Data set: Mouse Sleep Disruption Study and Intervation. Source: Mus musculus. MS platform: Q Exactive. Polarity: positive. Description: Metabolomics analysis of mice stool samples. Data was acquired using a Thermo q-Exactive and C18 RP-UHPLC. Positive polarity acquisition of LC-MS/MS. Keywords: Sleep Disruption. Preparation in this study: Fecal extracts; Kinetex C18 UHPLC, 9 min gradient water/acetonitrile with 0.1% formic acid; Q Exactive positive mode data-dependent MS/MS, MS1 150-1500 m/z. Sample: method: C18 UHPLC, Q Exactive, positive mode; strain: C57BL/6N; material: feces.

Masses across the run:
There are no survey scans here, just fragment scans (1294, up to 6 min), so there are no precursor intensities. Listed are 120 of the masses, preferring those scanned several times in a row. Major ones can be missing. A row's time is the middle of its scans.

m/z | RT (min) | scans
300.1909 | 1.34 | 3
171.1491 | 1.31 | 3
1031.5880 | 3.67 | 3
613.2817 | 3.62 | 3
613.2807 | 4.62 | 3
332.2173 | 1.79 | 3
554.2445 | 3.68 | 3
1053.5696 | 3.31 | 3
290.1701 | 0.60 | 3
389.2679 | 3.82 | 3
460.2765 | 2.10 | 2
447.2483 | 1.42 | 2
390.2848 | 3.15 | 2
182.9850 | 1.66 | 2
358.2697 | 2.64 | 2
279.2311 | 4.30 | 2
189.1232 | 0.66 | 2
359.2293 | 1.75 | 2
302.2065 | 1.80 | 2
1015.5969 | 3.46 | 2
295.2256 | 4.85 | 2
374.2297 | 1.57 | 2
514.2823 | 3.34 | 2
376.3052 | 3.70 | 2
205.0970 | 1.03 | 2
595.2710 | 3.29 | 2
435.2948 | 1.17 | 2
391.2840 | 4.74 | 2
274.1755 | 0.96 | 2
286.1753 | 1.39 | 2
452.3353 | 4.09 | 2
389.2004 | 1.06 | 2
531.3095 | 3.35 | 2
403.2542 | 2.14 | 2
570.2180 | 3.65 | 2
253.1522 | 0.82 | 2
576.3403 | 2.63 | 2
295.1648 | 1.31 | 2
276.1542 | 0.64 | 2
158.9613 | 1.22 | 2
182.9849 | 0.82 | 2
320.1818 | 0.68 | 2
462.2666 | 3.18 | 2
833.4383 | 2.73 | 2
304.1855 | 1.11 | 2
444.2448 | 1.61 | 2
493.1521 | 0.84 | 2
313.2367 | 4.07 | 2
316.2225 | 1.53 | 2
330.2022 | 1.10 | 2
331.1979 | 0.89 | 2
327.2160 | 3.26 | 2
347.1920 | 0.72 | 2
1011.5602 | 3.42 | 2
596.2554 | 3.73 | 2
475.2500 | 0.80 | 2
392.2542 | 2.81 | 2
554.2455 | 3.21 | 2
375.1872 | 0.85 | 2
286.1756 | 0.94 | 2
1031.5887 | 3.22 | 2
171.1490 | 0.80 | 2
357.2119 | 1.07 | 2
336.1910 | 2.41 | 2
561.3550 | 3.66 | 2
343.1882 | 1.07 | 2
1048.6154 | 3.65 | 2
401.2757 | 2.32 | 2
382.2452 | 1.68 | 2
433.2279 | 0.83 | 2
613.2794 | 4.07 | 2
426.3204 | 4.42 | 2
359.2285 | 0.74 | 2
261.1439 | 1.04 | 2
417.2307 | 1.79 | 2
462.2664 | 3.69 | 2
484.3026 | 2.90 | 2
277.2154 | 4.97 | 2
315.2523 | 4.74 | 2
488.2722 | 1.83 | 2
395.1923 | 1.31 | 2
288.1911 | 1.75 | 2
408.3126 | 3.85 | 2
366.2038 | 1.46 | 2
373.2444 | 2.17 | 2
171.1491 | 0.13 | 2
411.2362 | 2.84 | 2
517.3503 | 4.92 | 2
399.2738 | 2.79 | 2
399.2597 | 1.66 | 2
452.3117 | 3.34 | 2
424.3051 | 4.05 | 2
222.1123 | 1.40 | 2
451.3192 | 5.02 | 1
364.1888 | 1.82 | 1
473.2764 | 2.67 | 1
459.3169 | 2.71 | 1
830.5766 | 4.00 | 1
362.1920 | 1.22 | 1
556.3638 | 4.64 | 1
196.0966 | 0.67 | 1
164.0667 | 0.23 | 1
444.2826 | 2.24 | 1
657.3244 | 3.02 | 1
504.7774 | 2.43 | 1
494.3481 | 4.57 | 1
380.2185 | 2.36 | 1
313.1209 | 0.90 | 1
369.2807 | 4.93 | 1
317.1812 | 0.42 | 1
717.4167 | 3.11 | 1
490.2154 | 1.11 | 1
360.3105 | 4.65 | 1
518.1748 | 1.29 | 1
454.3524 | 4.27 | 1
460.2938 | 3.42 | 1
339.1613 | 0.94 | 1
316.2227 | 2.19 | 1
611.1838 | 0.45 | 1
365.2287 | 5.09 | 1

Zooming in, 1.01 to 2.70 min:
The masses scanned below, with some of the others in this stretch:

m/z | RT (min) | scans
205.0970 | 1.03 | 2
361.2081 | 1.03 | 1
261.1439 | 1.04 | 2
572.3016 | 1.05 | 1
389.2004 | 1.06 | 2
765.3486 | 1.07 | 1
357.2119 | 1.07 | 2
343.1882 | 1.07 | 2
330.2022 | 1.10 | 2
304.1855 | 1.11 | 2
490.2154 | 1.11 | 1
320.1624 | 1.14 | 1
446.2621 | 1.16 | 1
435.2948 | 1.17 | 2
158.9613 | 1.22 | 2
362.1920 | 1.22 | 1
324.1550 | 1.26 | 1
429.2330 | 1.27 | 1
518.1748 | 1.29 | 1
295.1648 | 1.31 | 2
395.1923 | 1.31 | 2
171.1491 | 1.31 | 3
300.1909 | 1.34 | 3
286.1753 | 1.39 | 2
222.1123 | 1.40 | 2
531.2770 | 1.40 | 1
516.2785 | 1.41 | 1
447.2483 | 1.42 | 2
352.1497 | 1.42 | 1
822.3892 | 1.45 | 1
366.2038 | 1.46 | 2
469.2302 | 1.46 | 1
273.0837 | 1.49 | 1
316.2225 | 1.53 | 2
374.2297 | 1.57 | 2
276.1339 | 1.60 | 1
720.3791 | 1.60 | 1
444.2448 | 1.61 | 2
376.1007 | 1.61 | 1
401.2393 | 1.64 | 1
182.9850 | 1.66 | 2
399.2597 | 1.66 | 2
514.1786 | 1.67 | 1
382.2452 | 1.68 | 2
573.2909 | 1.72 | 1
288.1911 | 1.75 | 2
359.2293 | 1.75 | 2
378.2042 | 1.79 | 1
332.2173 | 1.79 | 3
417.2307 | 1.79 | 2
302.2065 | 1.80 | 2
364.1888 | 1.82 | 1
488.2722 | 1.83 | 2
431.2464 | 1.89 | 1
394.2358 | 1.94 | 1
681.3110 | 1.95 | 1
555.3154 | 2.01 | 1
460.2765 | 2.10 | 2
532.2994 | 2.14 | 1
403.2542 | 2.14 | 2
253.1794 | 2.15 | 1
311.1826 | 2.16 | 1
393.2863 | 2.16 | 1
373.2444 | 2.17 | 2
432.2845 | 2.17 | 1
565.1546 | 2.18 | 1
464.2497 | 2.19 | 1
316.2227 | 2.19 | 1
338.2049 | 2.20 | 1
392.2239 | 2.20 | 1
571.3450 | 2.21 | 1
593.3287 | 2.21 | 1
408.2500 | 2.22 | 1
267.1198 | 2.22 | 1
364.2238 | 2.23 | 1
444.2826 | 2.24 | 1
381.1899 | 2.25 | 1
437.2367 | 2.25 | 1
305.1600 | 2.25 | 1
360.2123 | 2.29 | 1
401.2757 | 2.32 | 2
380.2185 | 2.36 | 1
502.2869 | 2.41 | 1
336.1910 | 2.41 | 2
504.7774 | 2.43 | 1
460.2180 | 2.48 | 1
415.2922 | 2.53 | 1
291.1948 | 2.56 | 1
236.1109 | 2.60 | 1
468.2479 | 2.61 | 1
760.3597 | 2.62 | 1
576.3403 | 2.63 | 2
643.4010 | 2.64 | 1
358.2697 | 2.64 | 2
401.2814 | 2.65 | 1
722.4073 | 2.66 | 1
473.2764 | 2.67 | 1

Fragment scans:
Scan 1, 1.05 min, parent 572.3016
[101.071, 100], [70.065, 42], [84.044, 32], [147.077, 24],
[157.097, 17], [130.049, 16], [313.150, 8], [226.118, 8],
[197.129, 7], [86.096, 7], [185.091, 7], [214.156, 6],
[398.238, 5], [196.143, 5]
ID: C24H42N7O9+; most likely C24H41N7O9 as [M+H]+. No structure assigned. (p = 0.94)

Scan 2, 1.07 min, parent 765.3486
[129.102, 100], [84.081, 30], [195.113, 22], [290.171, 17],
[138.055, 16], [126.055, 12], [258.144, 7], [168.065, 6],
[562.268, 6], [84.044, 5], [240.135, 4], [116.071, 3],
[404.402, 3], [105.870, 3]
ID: C31H53N6O16+; most likely C31H52N6O16 as [M+H]+. No structure assigned. (p = 0.95).
Candidates for C31H52N6O16 [M+H]+, with the chance of each:
  CC(=O)NC1C(O)OC(CO)C(O)C1OC(C)C(=O)NC(C)C(=O)NC(CCC(=O)NC(CCCCN)C(=O)NC(C)C(=O)OC(C)C(=O)O)C(=O)O (in silico), p=0.17
  something else, p=0.83

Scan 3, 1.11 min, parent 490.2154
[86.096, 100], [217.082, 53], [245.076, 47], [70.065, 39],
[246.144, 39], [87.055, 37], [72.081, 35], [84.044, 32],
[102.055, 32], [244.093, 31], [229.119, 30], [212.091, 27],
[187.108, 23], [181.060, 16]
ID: C19H32N5O10+; most likely C19H31N5O10 as [M+H]+. No structure assigned. (p = 0.95) Likely class: Polypeptides.

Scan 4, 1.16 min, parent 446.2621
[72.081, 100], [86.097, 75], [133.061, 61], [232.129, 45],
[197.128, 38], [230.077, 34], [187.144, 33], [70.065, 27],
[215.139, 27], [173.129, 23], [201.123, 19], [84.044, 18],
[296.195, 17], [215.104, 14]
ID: C19H36N5O7+; most likely C19H35N5O7 as [M+H]+. No structure assigned. (p = 0.96).
Candidates for C19H35N5O7 [M+H]+, with the chance of each:
  CC(C)CC(N)C(=O)NC(C(=O)NC(C(=O)NC(CC(N)=O)C(=O)O)C(C)C)C(C)O (in silico), p=0.08
  CCC(C)C(N)C(=O)NC(C(=O)NC(C(=O)NC(CC(N)=O)C(=O)O)C(C)C)C(C)O (in silico), p=0.03
  something else, p=0.89

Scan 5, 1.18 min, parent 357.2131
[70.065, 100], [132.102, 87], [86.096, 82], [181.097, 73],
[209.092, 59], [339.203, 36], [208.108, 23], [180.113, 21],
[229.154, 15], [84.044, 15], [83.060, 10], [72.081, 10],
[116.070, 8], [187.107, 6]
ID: Level 3: related to the [M+H]+ ion of PyroGlu-Pro-Lys, NCCCCC(NC(=O)C1CCCN1C(=O)C1CCC(=O)N1)C(=O)O, with +H2 (+2.0157 Da). 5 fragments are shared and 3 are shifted. Likely C16H28N4O5, observed as [M+H]+. Treat the relationship as a lead only.

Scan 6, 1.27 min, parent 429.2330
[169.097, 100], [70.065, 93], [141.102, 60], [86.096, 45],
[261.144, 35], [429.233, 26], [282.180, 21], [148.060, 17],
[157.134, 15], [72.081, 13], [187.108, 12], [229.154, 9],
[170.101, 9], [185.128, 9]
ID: C19H33N4O7+; most likely C19H32N4O7 as [M+H]+. No structure assigned. (p = 0.98). Likely class: Polypeptides.
Candidates for C19H32N4O7 [M+H]+, with the chance of each:
  CC(C)CC(NC(=O)C(C)NC(=O)C1CCCN1)C(=O)NC(CCC(=O)O)C(=O)O (in silico), p=0.13
  CCC(C)C(NC(=O)C(C)NC(=O)C1CCCN1)C(=O)NC(CCC(=O)O)C(=O)O (in silico), p=0.05
  something else, p=0.82

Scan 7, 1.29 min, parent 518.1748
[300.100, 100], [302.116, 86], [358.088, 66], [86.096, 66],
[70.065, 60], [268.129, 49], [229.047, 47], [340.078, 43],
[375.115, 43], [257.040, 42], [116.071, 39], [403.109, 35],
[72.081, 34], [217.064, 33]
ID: Fragments with one fitting formula: 116.071 C5H10NO2+, 86.096 C5H12N+, 72.081 C4H10N+, 70.065 C4H8N+. Often a marker: 86.096 (leucine or isoleucine immonium), 70.065 (proline immonium); isomers are possible.

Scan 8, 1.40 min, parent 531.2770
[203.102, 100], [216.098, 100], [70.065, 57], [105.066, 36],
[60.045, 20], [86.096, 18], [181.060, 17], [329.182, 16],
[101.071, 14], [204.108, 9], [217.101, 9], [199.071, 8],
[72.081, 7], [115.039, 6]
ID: C22H39N6O9+; most likely C22H38N6O9 as [M+H]+. No structure assigned. (p = 0.95) Likely class: Polypeptides.

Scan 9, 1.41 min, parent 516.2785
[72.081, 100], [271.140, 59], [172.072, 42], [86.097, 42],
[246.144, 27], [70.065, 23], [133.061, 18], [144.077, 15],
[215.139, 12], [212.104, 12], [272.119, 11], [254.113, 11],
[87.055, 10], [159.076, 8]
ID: Ion formula C21H38N7O8+; adduct and structure open. (p = 0.98)

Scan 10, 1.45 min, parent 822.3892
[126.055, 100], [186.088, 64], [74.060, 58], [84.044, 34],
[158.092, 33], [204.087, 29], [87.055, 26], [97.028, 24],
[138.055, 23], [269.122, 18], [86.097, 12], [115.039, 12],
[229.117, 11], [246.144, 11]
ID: Fragments with one fitting formula: 115.039 C5H7O3+, 87.055 C3H7N2O+, 86.097 C5H12N+, 84.044 C4H6NO+, 74.060 C3H8NO+. Often a marker: 84.044 (glutamate or glutamine fragment); isomers are possible.

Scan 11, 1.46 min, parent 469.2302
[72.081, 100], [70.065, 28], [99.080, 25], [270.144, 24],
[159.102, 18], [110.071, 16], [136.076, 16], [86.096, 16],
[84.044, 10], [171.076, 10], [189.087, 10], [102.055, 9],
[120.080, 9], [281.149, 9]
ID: Ion formula probably C21H33N4O8+. This ion alone may not settle the call. (p = 0.56)

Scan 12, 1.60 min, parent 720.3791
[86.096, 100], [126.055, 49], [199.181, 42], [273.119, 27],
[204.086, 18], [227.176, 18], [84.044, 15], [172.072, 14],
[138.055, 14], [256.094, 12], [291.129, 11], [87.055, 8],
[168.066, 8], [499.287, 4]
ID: C30H54N7O13+; most likely C30H53N7O13 as [M+H]+. No structure assigned. (p = 0.93) Likely class: Polypeptides.

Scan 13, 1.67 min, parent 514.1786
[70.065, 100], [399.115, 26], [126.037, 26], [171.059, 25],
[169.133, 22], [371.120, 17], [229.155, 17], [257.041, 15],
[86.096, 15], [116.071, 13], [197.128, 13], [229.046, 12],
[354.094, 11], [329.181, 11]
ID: C21H32N5O6S2+; most likely C21H31N5O6S2 as [M+H]+. No structure assigned. (p = 0.93).
Candidates for C21H31N5O6S2 [M+H]+, with the chance of each:
  NC1CSSCC(C(=O)N2CCCC2C(=O)O)NC(=O)C2CCCN2C(=O)C2CCCN2C1=O (in silico), p=0.15
  something else, p=0.85

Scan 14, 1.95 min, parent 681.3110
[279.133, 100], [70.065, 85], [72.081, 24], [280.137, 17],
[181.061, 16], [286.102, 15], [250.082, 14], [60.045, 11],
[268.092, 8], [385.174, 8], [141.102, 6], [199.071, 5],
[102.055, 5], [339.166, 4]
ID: C30H45N6O12+; most likely C30H44N6O12 as [M+H]+. No structure assigned. This scan alone may not settle the call. (p = 0.75).
Candidates for C30H44N6O12 [M+H]+, with the chance of each:
  CC(C)C(NC(=O)C(CO)NC(=O)C(CO)NC(=O)C(N)CCC(=O)O)C(=O)N1CCCC1C(=O)NC(Cc1ccc(O)cc1)C(=O)O (in silico), p=0.14
  something else, p=0.86

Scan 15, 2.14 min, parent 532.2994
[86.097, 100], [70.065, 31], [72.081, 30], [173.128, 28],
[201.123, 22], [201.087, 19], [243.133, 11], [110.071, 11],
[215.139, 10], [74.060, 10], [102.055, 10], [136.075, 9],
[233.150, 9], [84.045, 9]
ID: Ion formula probably C23H42N5O9+. This scan alone may not settle the call. (p = 0.84)

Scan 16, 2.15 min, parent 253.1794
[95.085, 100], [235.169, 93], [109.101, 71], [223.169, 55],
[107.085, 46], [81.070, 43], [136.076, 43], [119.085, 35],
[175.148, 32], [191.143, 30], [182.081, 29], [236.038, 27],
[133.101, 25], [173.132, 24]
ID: Losses from the precursor: H2O to 235.169, CH2O to 223.169. Fragments with one fitting formula: 119.085 C9H11+, 109.101 C8H13+, 107.085 C8H11+, 95.085 C7H11+, 81.070 C6H9+.

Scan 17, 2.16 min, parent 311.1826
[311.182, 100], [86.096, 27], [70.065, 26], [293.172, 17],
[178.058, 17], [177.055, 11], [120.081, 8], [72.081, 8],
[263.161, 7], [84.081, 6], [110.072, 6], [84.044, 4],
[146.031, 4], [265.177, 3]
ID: Losses from the precursor: H2O to 293.172, CH2O2 to 265.177. Fragments with one fitting formula: 120.081 C8H10N+, 86.096 C5H12N+, 84.081 C5H10N+, 72.081 C4H10N+, 70.065 C4H8N+. Often a marker: 120.081 (phenylalanine immonium), 86.096 (leucine or isoleucine immonium), 84.081 (lysine or pipecolate immonium); isomers are possible.

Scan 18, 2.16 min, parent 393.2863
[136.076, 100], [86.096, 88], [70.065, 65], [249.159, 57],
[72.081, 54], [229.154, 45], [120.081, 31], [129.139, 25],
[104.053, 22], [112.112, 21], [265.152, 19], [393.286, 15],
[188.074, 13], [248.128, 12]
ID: Ranked ion formulas (unconfirmed): C21H37N4O3+ 0.14. Fragments with one fitting formula: 129.139 C7H17N2+, 120.081 C8H10N+, 86.096 C5H12N+, 72.081 C4H10N+, 70.065 C4H8N+. Often a marker: 120.081 (phenylalanine immonium), 86.096 (leucine or isoleucine immonium), 70.065 (proline immonium); isomers are possible.

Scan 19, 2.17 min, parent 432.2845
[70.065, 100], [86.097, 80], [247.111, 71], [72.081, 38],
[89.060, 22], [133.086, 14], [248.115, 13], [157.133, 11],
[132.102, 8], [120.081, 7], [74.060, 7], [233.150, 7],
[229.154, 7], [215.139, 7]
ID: Fragments with one fitting formula: 120.081 C8H10N+, 89.060 C4H9O2+, 86.097 C5H12N+, 72.081 C4H10N+, 70.065 C4H8N+. Often a marker: 89.060 (polyethylene glycol unit), 86.097 (leucine or isoleucine immonium), 70.065 (proline immonium); isomers are possible.

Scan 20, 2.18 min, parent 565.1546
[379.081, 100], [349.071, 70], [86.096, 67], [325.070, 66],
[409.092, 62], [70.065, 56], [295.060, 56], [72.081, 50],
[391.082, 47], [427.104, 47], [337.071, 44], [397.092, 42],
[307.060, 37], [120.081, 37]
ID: Fragments with one fitting formula: 120.081 C8H10N+, 86.096 C5H12N+, 72.081 C4H10N+, 70.065 C4H8N+. Often a marker: 120.081 (phenylalanine immonium), 86.096 (leucine or isoleucine immonium), 70.065 (proline immonium); isomers are possible.

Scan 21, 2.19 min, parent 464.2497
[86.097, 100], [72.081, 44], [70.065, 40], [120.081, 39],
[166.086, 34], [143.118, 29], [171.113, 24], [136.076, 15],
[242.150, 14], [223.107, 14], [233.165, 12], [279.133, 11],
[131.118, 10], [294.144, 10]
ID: Ion formula probably C22H34N5O6+. This ion alone may not settle the call. (p = 0.52)

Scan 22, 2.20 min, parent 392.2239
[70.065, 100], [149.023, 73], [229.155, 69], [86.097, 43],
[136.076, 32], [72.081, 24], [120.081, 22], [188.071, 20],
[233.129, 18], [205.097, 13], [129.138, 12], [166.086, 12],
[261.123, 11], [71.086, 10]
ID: Fragments with one fitting formula: 129.138 C7H17N2+, 120.081 C8H10N+, 86.097 C5H12N+, 72.081 C4H10N+, 70.065 C4H8N+. Often a marker: 120.081 (phenylalanine immonium), 86.097 (leucine or isoleucine immonium), 70.065 (proline immonium); isomers are possible.

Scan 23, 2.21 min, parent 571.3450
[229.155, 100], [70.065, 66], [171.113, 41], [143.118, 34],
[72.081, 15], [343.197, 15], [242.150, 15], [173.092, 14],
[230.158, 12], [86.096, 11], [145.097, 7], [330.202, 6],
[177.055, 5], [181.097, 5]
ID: C26H47N6O8+; most likely C26H46N6O8 as [M+H]+. No structure assigned. (p = 0.77)

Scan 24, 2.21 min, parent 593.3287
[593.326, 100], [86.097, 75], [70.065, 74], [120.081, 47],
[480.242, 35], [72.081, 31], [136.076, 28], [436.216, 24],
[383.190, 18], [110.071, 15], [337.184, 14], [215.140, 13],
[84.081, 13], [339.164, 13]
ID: Comes out with scan 23, and the two masses fit one molecule, C26H46N6O8, as [M+H]+ there and [M+Na]+ here. The ion is then C26H46N6NaO8+.

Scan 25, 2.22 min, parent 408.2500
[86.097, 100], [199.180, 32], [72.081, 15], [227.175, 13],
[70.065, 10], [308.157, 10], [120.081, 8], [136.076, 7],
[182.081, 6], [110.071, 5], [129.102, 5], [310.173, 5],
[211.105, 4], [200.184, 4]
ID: [M+H]+ of C21H33N3O5; a weak lead is Leu-Ile-Tyr, CCC(C)C(NC(=O)C(N)CC(C)C)C(=O)NC(Cc1ccc(O)cc1)C(=O)O or something close to it. (p = 0.52). Likely class: Polypeptides.
Candidates for C21H33N3O5 [M+H]+, with the chance of each:
  Leu-Ile-Tyr, CCC(C)C(NC(=O)C(N)CC(C)C)C(=O)NC(Cc1ccc(O)cc1)C(=O)O, p=0.05
  Leu-Leu-Tyr, CC(C)CC(N)C(=O)NC(CC(C)C)C(=O)NC(Cc1ccc(O)cc1)C(=O)O, p=0.05
  Ile-Ile-Tyr, CCC(C)C(N)C(=O)NC(C(=O)NC(Cc1ccc(O)cc1)C(=O)O)C(C)CC, p=0.03
  Ile-Leu-Tyr, CCC(C)C(N)C(=O)NC(CC(C)C)C(=O)NC(Cc1ccc(O)cc1)C(=O)O, p=0.03
  something else, p=0.84

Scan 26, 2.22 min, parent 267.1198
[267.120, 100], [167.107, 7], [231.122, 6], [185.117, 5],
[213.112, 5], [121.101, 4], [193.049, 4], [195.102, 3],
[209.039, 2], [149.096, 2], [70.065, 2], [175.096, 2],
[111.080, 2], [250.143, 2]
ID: Fragments with one fitting formula: 121.101 C9H13+, 70.065 C4H8N+. Often a marker: 70.065 (proline immonium); isomers are possible.

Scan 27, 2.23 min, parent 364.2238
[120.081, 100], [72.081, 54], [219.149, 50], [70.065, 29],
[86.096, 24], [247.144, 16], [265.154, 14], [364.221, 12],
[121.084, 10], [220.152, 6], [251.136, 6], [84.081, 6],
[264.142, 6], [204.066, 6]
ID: [M+H]+ of C19H29N3O4; a weak lead is Val-Phe-Val, CC(C)C(N)C(=O)NC(Cc1ccccc1)C(=O)NC(C(=O)O)C(C)C or something close to it. (p = 0.52) Likely class: Polypeptides.

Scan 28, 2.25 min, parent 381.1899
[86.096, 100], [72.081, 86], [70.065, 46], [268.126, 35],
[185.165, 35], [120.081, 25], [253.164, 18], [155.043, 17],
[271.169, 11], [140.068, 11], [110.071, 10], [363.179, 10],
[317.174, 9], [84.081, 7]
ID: Fragments with one fitting formula: 120.081 C8H10N+, 86.096 C5H12N+, 84.081 C5H10N+, 72.081 C4H10N+, 70.065 C4H8N+. Often a marker: 120.081 (phenylalanine immonium), 86.096 (leucine or isoleucine immonium), 70.065 (proline immonium); isomers are possible.

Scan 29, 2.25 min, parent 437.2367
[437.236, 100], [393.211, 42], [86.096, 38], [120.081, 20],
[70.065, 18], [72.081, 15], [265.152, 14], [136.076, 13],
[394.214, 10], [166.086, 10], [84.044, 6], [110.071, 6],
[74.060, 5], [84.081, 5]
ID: Fragments with one fitting formula: 120.081 C8H10N+, 86.096 C5H12N+, 84.044 C4H6NO+, 72.081 C4H10N+, 70.065 C4H8N+. Often a marker: 120.081 (phenylalanine immonium), 86.096 (leucine or isoleucine immonium), 70.065 (proline immonium); isomers are possible.

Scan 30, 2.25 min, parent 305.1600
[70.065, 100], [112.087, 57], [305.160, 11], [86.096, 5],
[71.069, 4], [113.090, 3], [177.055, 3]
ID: Ion formula probably C15H21N4O3+. (p = 0.54).
Candidates for C15H20N4O3 [M+H]+, with the chance of each:
  COc1cc(C=CC(=O)NC2CCCN2C(=N)N)ccc1O (in silico), p=0.13
  something else, p=0.87

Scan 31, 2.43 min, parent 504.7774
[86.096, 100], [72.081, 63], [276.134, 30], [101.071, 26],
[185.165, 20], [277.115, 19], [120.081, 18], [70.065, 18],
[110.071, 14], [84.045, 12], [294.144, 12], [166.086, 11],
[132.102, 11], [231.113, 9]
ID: Fragments with one fitting formula: 120.081 C8H10N+, 101.071 C4H9N2O+, 86.096 C5H12N+, 72.081 C4H10N+, 70.065 C4H8N+. Often a marker: 120.081 (phenylalanine immonium), 86.096 (leucine or isoleucine immonium), 70.065 (proline immonium); isomers are possible.

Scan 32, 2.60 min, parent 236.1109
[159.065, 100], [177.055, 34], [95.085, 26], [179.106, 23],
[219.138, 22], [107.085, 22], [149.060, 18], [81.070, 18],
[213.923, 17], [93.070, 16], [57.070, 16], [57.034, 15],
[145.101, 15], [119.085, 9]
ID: Ion formula probably C9H18NO6+. This spectrum alone may not be enough to confirm it. (p = 0.54).
Candidates for C9H14O6 [M+NH4]+, with the chance of each:
  triacetin, CC(=O)OCC(COC(C)=O)OC(C)=O, p=0.33
  1,1-diacetyloxypropan-2-yl acetate, CC(=O)OC(C)C(OC(C)=O)OC(C)=O, p=0.04
  something else, p=0.63

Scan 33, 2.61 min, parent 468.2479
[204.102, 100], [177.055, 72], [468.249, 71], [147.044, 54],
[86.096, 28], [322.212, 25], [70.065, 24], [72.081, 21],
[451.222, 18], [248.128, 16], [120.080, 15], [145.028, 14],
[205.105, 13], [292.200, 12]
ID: Ion formula C26H34N3O5+; adduct and structure open. (p = 0.98)

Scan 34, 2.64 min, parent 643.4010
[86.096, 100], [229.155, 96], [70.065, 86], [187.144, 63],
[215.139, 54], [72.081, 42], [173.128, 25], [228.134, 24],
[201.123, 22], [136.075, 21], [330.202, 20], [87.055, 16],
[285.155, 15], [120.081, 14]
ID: C30H55N6O9+; most likely C30H54N6O9 as [M+H]+. No structure assigned. (p = 0.79)

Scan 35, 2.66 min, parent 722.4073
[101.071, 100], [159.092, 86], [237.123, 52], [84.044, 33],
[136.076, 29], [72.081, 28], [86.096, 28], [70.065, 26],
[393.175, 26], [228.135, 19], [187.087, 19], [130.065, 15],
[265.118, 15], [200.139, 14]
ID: C32H57N7NaO10+; most likely C32H57N7O10 as [M+Na]+. No structure assigned. This ion alone may not settle the call. (p = 0.88)

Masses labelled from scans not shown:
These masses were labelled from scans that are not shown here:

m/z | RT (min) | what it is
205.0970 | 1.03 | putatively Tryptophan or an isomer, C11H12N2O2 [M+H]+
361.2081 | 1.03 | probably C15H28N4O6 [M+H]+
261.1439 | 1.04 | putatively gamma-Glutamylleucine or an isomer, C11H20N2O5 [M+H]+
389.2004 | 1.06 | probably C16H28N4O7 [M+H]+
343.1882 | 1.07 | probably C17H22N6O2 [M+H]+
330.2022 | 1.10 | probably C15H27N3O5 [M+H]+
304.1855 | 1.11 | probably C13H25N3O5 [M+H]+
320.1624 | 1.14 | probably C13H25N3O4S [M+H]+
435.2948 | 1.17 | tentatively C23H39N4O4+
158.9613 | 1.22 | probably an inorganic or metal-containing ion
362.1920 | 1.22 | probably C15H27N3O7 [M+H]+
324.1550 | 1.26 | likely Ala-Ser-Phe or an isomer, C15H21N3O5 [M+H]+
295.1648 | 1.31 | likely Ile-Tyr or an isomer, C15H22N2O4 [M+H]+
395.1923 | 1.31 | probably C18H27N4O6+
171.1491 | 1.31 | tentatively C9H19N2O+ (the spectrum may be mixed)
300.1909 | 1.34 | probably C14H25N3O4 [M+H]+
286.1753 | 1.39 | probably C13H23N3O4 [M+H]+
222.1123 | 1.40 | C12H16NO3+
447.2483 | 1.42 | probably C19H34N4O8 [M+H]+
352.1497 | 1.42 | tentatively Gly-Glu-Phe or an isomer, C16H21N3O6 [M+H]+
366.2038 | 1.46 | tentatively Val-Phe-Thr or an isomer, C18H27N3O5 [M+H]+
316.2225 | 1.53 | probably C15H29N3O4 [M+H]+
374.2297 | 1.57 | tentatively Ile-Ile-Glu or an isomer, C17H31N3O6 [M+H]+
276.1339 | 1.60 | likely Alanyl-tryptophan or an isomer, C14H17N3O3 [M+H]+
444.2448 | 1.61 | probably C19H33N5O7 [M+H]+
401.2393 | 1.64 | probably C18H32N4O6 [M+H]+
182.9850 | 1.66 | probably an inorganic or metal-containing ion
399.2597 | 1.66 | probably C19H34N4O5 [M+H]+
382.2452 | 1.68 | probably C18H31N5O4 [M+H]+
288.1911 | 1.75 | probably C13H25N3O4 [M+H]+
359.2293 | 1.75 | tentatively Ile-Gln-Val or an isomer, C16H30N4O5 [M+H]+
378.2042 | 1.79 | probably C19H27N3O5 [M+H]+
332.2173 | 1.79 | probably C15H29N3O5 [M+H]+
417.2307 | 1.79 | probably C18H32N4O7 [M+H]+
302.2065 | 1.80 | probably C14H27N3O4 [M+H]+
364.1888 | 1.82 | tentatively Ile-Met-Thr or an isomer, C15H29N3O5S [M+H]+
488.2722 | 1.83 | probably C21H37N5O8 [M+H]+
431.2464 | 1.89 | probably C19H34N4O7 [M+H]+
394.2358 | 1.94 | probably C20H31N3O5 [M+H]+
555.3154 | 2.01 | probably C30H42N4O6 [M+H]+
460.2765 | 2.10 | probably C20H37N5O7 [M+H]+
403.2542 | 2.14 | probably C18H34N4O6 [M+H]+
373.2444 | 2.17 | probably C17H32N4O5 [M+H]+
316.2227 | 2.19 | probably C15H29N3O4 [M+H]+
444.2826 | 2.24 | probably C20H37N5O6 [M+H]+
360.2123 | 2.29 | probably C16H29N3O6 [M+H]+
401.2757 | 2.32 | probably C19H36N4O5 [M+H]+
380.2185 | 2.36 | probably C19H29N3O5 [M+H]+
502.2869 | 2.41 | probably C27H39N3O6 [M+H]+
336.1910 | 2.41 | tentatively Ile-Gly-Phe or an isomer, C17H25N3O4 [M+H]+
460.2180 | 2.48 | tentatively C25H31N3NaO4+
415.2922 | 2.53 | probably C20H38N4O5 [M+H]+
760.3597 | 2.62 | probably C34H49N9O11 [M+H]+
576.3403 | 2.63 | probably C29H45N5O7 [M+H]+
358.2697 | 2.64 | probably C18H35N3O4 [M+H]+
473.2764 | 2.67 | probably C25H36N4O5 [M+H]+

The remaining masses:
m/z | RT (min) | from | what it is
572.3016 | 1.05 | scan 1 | probably C24H41N7O9 [M+H]+
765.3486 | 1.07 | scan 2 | probably C31H52N6O16 [M+H]+
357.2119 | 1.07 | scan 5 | probably C16H28N4O5 [M+H]+
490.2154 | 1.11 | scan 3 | probably C19H31N5O10 [M+H]+
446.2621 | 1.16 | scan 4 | probably C19H35N5O7 [M+H]+
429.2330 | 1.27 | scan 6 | probably C19H32N4O7 [M+H]+
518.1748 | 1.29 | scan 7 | not assigned
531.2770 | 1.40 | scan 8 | probably C22H38N6O9 [M+H]+
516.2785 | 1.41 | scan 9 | C21H38N7O8+
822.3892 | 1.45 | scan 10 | not assigned
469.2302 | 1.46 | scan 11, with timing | tentatively C21H33N4O8+, though it may just be [M+Na]+ of the molecule that gives 447.2483 (C19H34N4O8)
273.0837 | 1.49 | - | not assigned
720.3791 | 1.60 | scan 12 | probably C30H53N7O13 [M+H]+
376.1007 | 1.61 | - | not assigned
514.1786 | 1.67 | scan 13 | probably C21H31N5O6S2 [M+H]+
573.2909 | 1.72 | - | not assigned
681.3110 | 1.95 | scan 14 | probably C30H44N6O12 [M+H]+
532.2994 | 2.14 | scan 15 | tentatively C23H42N5O9+
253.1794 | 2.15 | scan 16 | not assigned
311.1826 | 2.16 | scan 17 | not assigned
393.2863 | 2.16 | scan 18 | not assigned
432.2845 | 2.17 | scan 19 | not assigned
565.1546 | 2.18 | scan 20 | not assigned
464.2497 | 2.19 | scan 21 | tentatively C22H34N5O6+
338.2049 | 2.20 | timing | probably [M+Na]+ of the molecule that gives 316.2227 (C15H29N3O4)
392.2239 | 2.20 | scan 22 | not assigned
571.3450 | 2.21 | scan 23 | probably C26H46N6O8 [M+H]+
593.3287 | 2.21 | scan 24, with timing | probably [M+Na]+ of the molecule that gives 571.3450 (C26H46N6O8)
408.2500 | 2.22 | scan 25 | tentatively Leu-Ile-Tyr or an isomer, C21H33N3O5 [M+H]+
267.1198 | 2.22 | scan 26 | not assigned
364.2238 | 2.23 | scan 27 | tentatively Val-Phe-Val or an isomer, C19H29N3O4 [M+H]+
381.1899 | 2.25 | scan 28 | not assigned
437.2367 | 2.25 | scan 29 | not assigned
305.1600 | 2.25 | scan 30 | tentatively C15H21N4O3+
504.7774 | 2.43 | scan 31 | not assigned
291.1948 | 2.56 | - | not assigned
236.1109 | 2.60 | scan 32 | tentatively C9H18NO6+
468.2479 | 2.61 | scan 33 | C26H34N3O5+
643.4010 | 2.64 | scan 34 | probably C30H54N6O9 [M+H]+
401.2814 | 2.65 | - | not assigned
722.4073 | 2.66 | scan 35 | probably C32H57N7O10 [M+Na]+

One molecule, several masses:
- At 2.19 min, 2 masses probably come from one molecule, C15H29N3O4: 316.2227 [M+H]+ and 338.2049 [M+Na]+.
- At 2.21 min, 2 masses probably come from one molecule, C26H46N6O8: 571.3450 [M+H]+ and 593.3287 [M+Na]+.